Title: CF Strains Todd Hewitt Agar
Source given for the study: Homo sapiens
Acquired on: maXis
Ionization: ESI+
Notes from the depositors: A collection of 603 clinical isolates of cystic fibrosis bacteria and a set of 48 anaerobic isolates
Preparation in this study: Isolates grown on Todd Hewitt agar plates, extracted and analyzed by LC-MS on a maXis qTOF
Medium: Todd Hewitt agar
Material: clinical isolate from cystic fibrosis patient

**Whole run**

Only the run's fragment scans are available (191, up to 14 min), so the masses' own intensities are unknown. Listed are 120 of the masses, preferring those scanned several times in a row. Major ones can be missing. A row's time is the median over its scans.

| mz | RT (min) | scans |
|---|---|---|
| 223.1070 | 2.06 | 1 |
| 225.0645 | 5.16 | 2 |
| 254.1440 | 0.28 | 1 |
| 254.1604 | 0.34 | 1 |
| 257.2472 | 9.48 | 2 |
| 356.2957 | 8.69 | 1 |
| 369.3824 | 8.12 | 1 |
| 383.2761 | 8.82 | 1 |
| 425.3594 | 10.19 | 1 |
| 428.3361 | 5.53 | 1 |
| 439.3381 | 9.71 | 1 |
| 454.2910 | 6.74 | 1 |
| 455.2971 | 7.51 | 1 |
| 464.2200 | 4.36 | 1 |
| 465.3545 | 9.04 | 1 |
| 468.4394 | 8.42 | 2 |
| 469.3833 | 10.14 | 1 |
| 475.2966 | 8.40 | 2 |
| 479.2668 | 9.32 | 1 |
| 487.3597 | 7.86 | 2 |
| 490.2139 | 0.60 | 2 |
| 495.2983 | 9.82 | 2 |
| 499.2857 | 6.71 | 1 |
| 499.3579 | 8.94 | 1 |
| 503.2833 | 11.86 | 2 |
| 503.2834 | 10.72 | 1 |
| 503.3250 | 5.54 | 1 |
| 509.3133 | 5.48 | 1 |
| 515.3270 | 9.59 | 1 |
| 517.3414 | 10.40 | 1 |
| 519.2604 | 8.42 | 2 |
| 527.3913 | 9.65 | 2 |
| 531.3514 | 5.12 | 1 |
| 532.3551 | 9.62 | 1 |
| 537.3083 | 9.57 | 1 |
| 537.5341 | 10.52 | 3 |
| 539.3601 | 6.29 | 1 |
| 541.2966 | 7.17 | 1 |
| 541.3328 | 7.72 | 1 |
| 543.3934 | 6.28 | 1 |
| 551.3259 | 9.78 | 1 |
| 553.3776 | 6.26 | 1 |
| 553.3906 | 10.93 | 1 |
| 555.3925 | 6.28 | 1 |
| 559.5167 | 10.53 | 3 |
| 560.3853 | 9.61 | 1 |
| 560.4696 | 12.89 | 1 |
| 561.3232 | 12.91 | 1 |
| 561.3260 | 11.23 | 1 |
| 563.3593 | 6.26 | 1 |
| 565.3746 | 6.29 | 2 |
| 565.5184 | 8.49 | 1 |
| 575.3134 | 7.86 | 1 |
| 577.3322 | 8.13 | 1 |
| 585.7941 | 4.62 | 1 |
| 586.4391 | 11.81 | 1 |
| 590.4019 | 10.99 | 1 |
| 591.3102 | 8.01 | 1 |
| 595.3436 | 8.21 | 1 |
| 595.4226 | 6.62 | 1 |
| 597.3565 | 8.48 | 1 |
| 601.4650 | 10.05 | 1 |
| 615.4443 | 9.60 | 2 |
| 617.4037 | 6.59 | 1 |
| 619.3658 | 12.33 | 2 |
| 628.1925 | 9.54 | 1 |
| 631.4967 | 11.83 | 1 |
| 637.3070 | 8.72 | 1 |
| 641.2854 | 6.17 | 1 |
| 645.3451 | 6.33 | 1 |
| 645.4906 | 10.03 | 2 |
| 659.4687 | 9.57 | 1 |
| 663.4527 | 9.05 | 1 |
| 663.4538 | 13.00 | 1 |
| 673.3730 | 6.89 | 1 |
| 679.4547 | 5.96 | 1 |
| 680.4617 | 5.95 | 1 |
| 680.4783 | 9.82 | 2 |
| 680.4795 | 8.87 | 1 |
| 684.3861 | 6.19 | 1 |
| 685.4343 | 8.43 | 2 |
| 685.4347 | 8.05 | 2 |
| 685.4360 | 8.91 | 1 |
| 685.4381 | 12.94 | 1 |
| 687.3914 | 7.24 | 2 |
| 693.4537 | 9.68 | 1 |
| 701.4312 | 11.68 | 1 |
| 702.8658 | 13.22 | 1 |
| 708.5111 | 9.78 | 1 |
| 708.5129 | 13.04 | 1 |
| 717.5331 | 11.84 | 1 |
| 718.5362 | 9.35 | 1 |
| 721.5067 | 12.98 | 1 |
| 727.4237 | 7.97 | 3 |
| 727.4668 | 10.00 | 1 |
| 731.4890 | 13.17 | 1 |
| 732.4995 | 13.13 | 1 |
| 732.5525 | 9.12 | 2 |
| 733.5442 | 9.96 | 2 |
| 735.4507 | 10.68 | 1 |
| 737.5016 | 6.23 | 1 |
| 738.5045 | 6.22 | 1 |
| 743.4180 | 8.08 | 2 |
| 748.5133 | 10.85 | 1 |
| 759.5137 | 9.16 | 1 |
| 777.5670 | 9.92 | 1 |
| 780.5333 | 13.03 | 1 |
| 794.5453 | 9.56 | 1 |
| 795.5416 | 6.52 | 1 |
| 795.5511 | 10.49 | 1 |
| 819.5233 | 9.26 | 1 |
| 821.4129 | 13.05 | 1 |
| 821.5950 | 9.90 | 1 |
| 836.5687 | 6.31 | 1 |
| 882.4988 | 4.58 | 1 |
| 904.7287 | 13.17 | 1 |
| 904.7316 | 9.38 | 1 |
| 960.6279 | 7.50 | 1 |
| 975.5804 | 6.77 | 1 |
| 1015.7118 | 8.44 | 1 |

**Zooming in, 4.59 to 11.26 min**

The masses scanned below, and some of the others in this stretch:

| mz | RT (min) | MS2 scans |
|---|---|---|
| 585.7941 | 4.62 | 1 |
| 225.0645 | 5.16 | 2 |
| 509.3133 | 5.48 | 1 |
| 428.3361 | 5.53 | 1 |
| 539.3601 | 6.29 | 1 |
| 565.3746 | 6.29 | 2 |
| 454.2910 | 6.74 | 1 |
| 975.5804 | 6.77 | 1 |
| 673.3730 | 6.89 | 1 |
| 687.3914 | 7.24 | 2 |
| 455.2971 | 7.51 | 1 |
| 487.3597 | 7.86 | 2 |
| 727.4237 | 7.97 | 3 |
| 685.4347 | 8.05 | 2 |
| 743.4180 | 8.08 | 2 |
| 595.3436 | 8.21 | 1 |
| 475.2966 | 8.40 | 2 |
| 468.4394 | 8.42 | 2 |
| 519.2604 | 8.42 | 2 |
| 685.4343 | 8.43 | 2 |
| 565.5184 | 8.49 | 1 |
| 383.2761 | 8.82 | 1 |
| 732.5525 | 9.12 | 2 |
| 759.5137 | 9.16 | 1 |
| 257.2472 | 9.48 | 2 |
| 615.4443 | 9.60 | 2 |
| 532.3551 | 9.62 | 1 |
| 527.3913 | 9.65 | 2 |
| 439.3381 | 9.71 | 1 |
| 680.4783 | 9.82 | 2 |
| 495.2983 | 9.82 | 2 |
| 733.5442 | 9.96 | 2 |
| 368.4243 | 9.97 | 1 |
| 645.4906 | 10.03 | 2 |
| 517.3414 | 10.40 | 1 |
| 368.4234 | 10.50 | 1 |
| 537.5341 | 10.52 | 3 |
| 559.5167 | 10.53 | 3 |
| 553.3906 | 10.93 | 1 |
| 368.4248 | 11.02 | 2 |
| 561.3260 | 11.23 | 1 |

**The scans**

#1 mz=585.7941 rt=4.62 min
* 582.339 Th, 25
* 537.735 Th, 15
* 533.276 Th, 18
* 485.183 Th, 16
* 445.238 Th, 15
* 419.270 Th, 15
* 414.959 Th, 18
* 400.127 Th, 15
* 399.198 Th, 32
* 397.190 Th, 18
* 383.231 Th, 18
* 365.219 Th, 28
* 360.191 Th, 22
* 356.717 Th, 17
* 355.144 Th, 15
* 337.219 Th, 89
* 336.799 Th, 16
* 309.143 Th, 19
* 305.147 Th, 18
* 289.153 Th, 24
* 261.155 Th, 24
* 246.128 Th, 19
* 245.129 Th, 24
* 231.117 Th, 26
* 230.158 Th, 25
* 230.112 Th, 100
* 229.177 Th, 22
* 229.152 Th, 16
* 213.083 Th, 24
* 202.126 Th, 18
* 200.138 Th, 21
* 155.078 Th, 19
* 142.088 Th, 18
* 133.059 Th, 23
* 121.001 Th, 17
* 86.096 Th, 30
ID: Fragments with one fitting formula: 86.096 C5H12N+. Commonly read as 86.096 (leucine or isoleucine immonium), though other structures fit.

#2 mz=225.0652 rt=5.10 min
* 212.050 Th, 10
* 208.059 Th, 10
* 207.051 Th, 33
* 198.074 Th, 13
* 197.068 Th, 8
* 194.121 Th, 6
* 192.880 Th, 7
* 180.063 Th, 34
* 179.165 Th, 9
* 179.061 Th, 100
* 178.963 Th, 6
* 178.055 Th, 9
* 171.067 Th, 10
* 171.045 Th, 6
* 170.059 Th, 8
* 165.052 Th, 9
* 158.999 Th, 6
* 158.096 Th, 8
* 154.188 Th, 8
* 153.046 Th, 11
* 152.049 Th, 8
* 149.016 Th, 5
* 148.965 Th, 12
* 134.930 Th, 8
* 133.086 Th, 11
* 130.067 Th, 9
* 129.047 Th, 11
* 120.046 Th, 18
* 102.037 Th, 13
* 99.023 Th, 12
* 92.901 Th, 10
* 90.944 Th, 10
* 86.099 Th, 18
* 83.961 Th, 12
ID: [M+H]+ of C13H8N2O2; best candidate, uncertain: phenazine-1-carboxylic acid, O=C(O)c1cccc2nc3ccccc3nc12.

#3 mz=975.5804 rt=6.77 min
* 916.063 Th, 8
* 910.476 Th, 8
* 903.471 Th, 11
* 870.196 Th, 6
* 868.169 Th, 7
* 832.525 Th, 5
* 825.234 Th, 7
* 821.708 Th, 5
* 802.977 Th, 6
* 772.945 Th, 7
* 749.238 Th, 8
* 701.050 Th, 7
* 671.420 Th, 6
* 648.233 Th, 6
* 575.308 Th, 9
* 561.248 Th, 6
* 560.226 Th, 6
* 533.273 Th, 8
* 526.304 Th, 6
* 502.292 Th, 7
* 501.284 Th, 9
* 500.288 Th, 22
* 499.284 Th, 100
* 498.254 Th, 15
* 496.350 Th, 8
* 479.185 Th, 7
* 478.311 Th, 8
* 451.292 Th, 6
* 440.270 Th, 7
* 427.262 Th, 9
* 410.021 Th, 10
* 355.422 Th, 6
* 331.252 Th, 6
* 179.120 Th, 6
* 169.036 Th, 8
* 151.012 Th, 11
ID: Tentative composition C48H88NaO18+. Another ion of the same compound would help confirm this.
Assigned peaks: 451.292: C22H43O9+; 575.308: C28H47O12+; 671.420: C32H63O14+

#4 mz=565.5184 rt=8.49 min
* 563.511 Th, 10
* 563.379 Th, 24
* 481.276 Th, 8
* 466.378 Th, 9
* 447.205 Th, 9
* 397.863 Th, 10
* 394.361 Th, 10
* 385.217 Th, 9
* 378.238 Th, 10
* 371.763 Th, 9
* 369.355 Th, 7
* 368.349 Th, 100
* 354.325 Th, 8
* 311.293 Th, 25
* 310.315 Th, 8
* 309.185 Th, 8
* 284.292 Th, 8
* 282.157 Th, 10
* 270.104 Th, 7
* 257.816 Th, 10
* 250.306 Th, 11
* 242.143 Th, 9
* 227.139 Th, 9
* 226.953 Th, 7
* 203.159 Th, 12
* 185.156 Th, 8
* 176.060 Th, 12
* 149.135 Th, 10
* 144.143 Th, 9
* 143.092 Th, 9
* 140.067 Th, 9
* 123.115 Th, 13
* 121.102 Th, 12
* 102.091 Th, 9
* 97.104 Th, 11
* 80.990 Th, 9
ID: Tentative composition C36H69O4+. Some main peaks are unassigned, so the spectrum may be mixed.

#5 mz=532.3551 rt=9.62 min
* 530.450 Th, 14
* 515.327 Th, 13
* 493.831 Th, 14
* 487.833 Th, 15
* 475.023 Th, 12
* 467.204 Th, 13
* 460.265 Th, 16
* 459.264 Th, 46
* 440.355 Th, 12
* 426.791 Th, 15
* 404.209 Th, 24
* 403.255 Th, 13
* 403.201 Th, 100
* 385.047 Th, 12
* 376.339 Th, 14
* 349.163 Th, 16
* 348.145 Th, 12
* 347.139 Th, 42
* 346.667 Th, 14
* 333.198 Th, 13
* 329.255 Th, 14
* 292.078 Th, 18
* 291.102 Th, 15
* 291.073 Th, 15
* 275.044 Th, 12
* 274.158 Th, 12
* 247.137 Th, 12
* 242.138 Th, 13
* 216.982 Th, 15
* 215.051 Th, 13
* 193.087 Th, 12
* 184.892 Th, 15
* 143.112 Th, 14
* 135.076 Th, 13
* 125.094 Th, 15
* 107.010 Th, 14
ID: Tentative composition C31H51NO4P+. Another ion of the same compound would help confirm this.

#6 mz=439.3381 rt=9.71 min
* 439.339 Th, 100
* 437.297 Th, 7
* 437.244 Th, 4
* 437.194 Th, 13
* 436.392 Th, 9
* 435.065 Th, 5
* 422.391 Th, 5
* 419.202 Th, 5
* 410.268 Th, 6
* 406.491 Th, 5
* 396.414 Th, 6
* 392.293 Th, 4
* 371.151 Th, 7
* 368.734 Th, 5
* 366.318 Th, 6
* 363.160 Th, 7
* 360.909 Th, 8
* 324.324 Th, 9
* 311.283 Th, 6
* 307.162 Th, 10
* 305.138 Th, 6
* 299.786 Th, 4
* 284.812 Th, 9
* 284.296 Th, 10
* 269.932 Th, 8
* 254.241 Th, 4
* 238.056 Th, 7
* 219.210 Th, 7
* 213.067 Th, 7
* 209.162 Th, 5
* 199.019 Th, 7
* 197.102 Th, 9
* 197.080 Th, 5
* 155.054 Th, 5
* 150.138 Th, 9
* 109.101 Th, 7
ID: Tentative composition C24H48NaO5+. Another ion of the same compound would help confirm this.

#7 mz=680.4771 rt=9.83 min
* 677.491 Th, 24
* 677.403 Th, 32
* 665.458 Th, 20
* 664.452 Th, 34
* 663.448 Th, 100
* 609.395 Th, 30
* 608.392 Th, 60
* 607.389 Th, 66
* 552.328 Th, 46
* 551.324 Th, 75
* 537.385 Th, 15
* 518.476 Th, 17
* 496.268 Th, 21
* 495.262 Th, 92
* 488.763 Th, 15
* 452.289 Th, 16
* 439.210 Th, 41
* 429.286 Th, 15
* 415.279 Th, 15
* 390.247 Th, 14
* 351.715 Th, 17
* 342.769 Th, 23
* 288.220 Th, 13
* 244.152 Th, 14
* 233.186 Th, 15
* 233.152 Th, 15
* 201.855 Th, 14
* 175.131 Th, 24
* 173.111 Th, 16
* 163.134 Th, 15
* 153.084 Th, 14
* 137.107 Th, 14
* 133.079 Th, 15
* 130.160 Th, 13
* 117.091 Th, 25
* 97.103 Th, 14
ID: Tentative composition C42H67NO4P+.
Assigned peaks: 452.289: C25H43NO4P+; 495.262: C30H40O4P+ (C12H27N lost); 551.324: C34H48O4P+ (C8H19N lost); 607.389: C38H56O4P+ (C4H11N lost); 663.448: C42H64O4P+ (NH3 lost)

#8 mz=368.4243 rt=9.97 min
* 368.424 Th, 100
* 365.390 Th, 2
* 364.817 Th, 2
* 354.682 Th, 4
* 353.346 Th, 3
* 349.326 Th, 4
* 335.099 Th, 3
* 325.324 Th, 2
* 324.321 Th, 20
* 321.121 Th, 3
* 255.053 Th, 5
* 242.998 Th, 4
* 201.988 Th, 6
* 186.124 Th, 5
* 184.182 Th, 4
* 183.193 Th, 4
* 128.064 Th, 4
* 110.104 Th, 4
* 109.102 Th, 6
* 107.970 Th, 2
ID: Tentative composition C25H54N+. A better scan would help confirm this.

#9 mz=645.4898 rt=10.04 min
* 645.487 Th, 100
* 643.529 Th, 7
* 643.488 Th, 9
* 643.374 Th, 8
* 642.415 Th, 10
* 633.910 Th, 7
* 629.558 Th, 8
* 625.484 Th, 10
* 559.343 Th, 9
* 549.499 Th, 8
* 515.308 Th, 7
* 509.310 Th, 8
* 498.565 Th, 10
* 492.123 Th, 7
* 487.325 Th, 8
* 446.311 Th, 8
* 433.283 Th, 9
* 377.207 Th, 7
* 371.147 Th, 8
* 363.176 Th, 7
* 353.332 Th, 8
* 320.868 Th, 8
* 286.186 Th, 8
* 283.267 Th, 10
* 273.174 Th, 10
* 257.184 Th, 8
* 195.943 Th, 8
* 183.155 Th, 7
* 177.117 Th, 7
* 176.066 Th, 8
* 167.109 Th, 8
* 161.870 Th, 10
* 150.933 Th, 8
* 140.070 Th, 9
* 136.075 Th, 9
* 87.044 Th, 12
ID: Tentative composition C34H70NaO9+. Another ion of the same compound would help confirm this.

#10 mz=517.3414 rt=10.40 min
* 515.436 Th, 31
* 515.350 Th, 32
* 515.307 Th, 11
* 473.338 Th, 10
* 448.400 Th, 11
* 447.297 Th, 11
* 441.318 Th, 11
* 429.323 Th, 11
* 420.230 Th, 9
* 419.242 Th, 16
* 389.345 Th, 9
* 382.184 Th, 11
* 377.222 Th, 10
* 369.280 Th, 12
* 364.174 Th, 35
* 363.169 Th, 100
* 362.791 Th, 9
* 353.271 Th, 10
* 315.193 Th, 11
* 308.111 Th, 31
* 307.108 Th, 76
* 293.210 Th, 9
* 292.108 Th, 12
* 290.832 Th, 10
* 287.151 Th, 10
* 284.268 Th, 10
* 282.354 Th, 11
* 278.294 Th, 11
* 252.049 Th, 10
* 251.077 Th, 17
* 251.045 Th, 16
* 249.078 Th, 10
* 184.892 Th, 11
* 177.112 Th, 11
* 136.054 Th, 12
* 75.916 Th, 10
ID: Ion formula C31H50O4P+; adduct and structure open. A better scan would help confirm this.

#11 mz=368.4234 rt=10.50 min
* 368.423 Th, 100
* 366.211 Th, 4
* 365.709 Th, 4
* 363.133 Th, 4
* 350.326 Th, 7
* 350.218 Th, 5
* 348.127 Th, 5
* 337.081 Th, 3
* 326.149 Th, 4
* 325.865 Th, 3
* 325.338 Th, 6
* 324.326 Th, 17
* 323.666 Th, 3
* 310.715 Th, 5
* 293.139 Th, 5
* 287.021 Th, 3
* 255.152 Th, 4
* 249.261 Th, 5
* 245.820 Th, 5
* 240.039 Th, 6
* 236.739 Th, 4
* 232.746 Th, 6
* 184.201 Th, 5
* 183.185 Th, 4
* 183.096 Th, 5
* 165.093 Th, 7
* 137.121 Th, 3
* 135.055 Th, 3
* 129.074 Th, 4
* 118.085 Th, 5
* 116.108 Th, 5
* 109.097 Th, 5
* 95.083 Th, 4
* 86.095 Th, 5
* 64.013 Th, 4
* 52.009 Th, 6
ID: Tentative composition C25H54N+. A better scan would help confirm this.

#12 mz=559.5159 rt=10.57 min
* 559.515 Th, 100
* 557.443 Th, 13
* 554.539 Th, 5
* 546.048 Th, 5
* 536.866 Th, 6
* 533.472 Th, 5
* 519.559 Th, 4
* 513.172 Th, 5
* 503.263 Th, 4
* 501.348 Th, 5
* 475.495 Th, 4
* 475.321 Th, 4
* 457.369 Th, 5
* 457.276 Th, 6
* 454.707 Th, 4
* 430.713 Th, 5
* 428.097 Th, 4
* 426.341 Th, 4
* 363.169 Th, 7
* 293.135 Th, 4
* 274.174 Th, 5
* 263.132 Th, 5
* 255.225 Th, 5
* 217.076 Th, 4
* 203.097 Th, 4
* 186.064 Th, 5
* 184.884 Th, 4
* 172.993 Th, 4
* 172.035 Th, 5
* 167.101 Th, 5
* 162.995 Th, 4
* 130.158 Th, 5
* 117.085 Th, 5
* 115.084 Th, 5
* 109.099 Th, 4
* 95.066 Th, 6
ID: Tentative composition C34H68N2NaO2+. Another ion of the same compound would help confirm this.

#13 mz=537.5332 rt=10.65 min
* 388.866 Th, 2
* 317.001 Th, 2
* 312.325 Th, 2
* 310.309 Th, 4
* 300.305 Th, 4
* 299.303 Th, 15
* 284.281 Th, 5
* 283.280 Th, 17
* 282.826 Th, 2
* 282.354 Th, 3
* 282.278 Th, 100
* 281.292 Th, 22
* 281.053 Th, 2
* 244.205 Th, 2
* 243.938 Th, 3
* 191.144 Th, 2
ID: Tentative composition C34H69N2O2+. A better scan would help confirm this.
Ranked candidates for C34H68N2O2 [M+H]+: 21% N-[2-(hexadecanoylamino)ethyl]hexadecanamide, CCCCCCCCCCCCCCCC(=O)NCCNC(=O)CCCCCCCCCCCCCCC; 4% 2-hexyl-N-[2-(2-hexyldecanoylamino)ethyl]decanamide, CCCCCCCCC(CCCCCC)C(=O)NCCNC(=O)C(CCCCCC)CCCCCCCC; 75% something else
Assigned peaks: 282.278: C18H36NO+; 299.303: C18H39N2O+

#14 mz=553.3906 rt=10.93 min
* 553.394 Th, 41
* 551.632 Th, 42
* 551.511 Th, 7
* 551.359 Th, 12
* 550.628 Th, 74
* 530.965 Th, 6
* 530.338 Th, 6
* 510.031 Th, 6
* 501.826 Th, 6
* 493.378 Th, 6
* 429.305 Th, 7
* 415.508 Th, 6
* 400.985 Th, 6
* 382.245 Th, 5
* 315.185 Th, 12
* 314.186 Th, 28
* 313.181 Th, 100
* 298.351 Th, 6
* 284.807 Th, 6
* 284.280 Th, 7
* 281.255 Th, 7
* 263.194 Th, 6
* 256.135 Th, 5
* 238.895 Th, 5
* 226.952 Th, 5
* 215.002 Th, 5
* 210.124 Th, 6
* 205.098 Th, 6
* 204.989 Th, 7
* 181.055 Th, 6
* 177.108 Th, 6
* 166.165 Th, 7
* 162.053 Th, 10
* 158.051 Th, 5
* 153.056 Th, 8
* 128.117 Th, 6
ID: Tentative composition C30H58NaO5S+.

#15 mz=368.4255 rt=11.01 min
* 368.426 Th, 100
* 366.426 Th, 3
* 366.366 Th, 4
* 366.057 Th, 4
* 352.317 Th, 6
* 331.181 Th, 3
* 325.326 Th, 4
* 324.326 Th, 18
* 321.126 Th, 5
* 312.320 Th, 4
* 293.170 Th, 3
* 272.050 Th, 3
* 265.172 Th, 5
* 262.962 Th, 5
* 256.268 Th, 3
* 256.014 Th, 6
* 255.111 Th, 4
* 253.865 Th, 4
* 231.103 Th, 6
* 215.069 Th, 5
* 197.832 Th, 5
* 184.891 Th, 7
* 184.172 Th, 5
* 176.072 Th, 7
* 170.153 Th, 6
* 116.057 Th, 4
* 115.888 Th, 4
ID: Tentative composition C25H54N+.

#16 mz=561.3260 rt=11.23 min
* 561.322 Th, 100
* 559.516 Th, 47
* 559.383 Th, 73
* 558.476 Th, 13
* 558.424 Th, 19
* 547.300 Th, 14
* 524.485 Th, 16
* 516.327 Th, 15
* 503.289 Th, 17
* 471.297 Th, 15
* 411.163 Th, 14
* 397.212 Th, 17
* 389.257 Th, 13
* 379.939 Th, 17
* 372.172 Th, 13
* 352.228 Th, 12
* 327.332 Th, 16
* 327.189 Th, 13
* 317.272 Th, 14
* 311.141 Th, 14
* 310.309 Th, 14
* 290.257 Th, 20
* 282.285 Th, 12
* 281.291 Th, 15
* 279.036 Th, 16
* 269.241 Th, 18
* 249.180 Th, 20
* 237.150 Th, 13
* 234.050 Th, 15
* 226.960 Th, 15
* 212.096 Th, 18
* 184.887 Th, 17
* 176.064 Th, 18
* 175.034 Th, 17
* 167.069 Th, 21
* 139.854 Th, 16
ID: Tentative composition C28H49O11+. This spectrum alone may not be enough to confirm it. Some main peaks are unassigned, so the spectrum may be mixed.

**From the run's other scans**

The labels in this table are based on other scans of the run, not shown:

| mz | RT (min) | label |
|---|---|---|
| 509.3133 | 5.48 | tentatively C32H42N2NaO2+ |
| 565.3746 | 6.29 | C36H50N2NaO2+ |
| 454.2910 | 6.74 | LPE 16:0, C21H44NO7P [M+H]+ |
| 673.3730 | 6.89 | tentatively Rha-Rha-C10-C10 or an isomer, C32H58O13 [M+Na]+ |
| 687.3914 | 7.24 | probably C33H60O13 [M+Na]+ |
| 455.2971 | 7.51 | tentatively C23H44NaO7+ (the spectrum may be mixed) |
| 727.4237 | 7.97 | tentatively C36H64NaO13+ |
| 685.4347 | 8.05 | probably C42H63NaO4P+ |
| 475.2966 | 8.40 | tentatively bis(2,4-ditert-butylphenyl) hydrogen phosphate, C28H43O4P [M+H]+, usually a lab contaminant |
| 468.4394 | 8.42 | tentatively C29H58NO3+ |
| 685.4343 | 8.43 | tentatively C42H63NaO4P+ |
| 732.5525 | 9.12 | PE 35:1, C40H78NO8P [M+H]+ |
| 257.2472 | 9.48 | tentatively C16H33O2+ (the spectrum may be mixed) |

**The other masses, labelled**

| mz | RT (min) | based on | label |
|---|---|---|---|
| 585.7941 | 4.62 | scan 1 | not assigned |
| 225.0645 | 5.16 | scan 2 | tentatively phenazine-1-carboxylic acid, C13H8N2O2 [M+H]+ |
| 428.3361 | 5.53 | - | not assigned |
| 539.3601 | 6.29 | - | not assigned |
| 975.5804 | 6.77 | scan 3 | tentatively C48H88NaO18+ |
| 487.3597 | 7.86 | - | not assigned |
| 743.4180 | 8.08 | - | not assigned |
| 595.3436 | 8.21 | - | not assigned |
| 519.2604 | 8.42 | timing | probably [M+2Na-H]+ of the molecule that gives 475.2966 (C28H43O4P), usually a lab contaminant |
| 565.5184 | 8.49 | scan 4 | tentatively C36H69O4+ (the spectrum may be mixed) |
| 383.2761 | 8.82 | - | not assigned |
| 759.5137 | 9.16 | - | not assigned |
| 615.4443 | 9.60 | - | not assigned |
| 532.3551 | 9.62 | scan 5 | tentatively C31H51NO4P+ |
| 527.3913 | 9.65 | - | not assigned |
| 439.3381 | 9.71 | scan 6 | tentatively C24H48NaO5+ |
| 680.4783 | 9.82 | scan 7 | tentatively C42H67NO4P+ |
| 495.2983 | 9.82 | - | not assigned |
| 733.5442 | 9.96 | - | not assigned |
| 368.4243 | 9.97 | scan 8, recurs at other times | tentatively C25H54N+ (perhaps background, or a peak's tail) |
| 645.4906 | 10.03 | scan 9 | tentatively C34H70NaO9+ |
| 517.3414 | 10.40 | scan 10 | probably C31H50O4P+ |
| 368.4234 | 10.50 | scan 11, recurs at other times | tentatively C25H54N+ (perhaps background, or a peak's tail) |
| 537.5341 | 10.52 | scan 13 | tentatively C34H69N2O2+ |
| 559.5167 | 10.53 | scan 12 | tentatively C34H68N2NaO2+ |
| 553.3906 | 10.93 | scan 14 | tentatively C30H58NaO5S+ |
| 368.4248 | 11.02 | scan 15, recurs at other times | tentatively C25H54N+ (perhaps background, or a peak's tail) |
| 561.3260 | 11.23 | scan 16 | tentatively C28H49O11+ (the spectrum may be mixed) |

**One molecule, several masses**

- At 8.40 min, 2 masses probably come from one molecule, tentatively bis(2,4-ditert-butylphenyl) hydrogen phosphate (C28H43O4P), usually a lab contaminant: 475.2966 [M+H]+ and 519.2604 [M+2Na-H]+.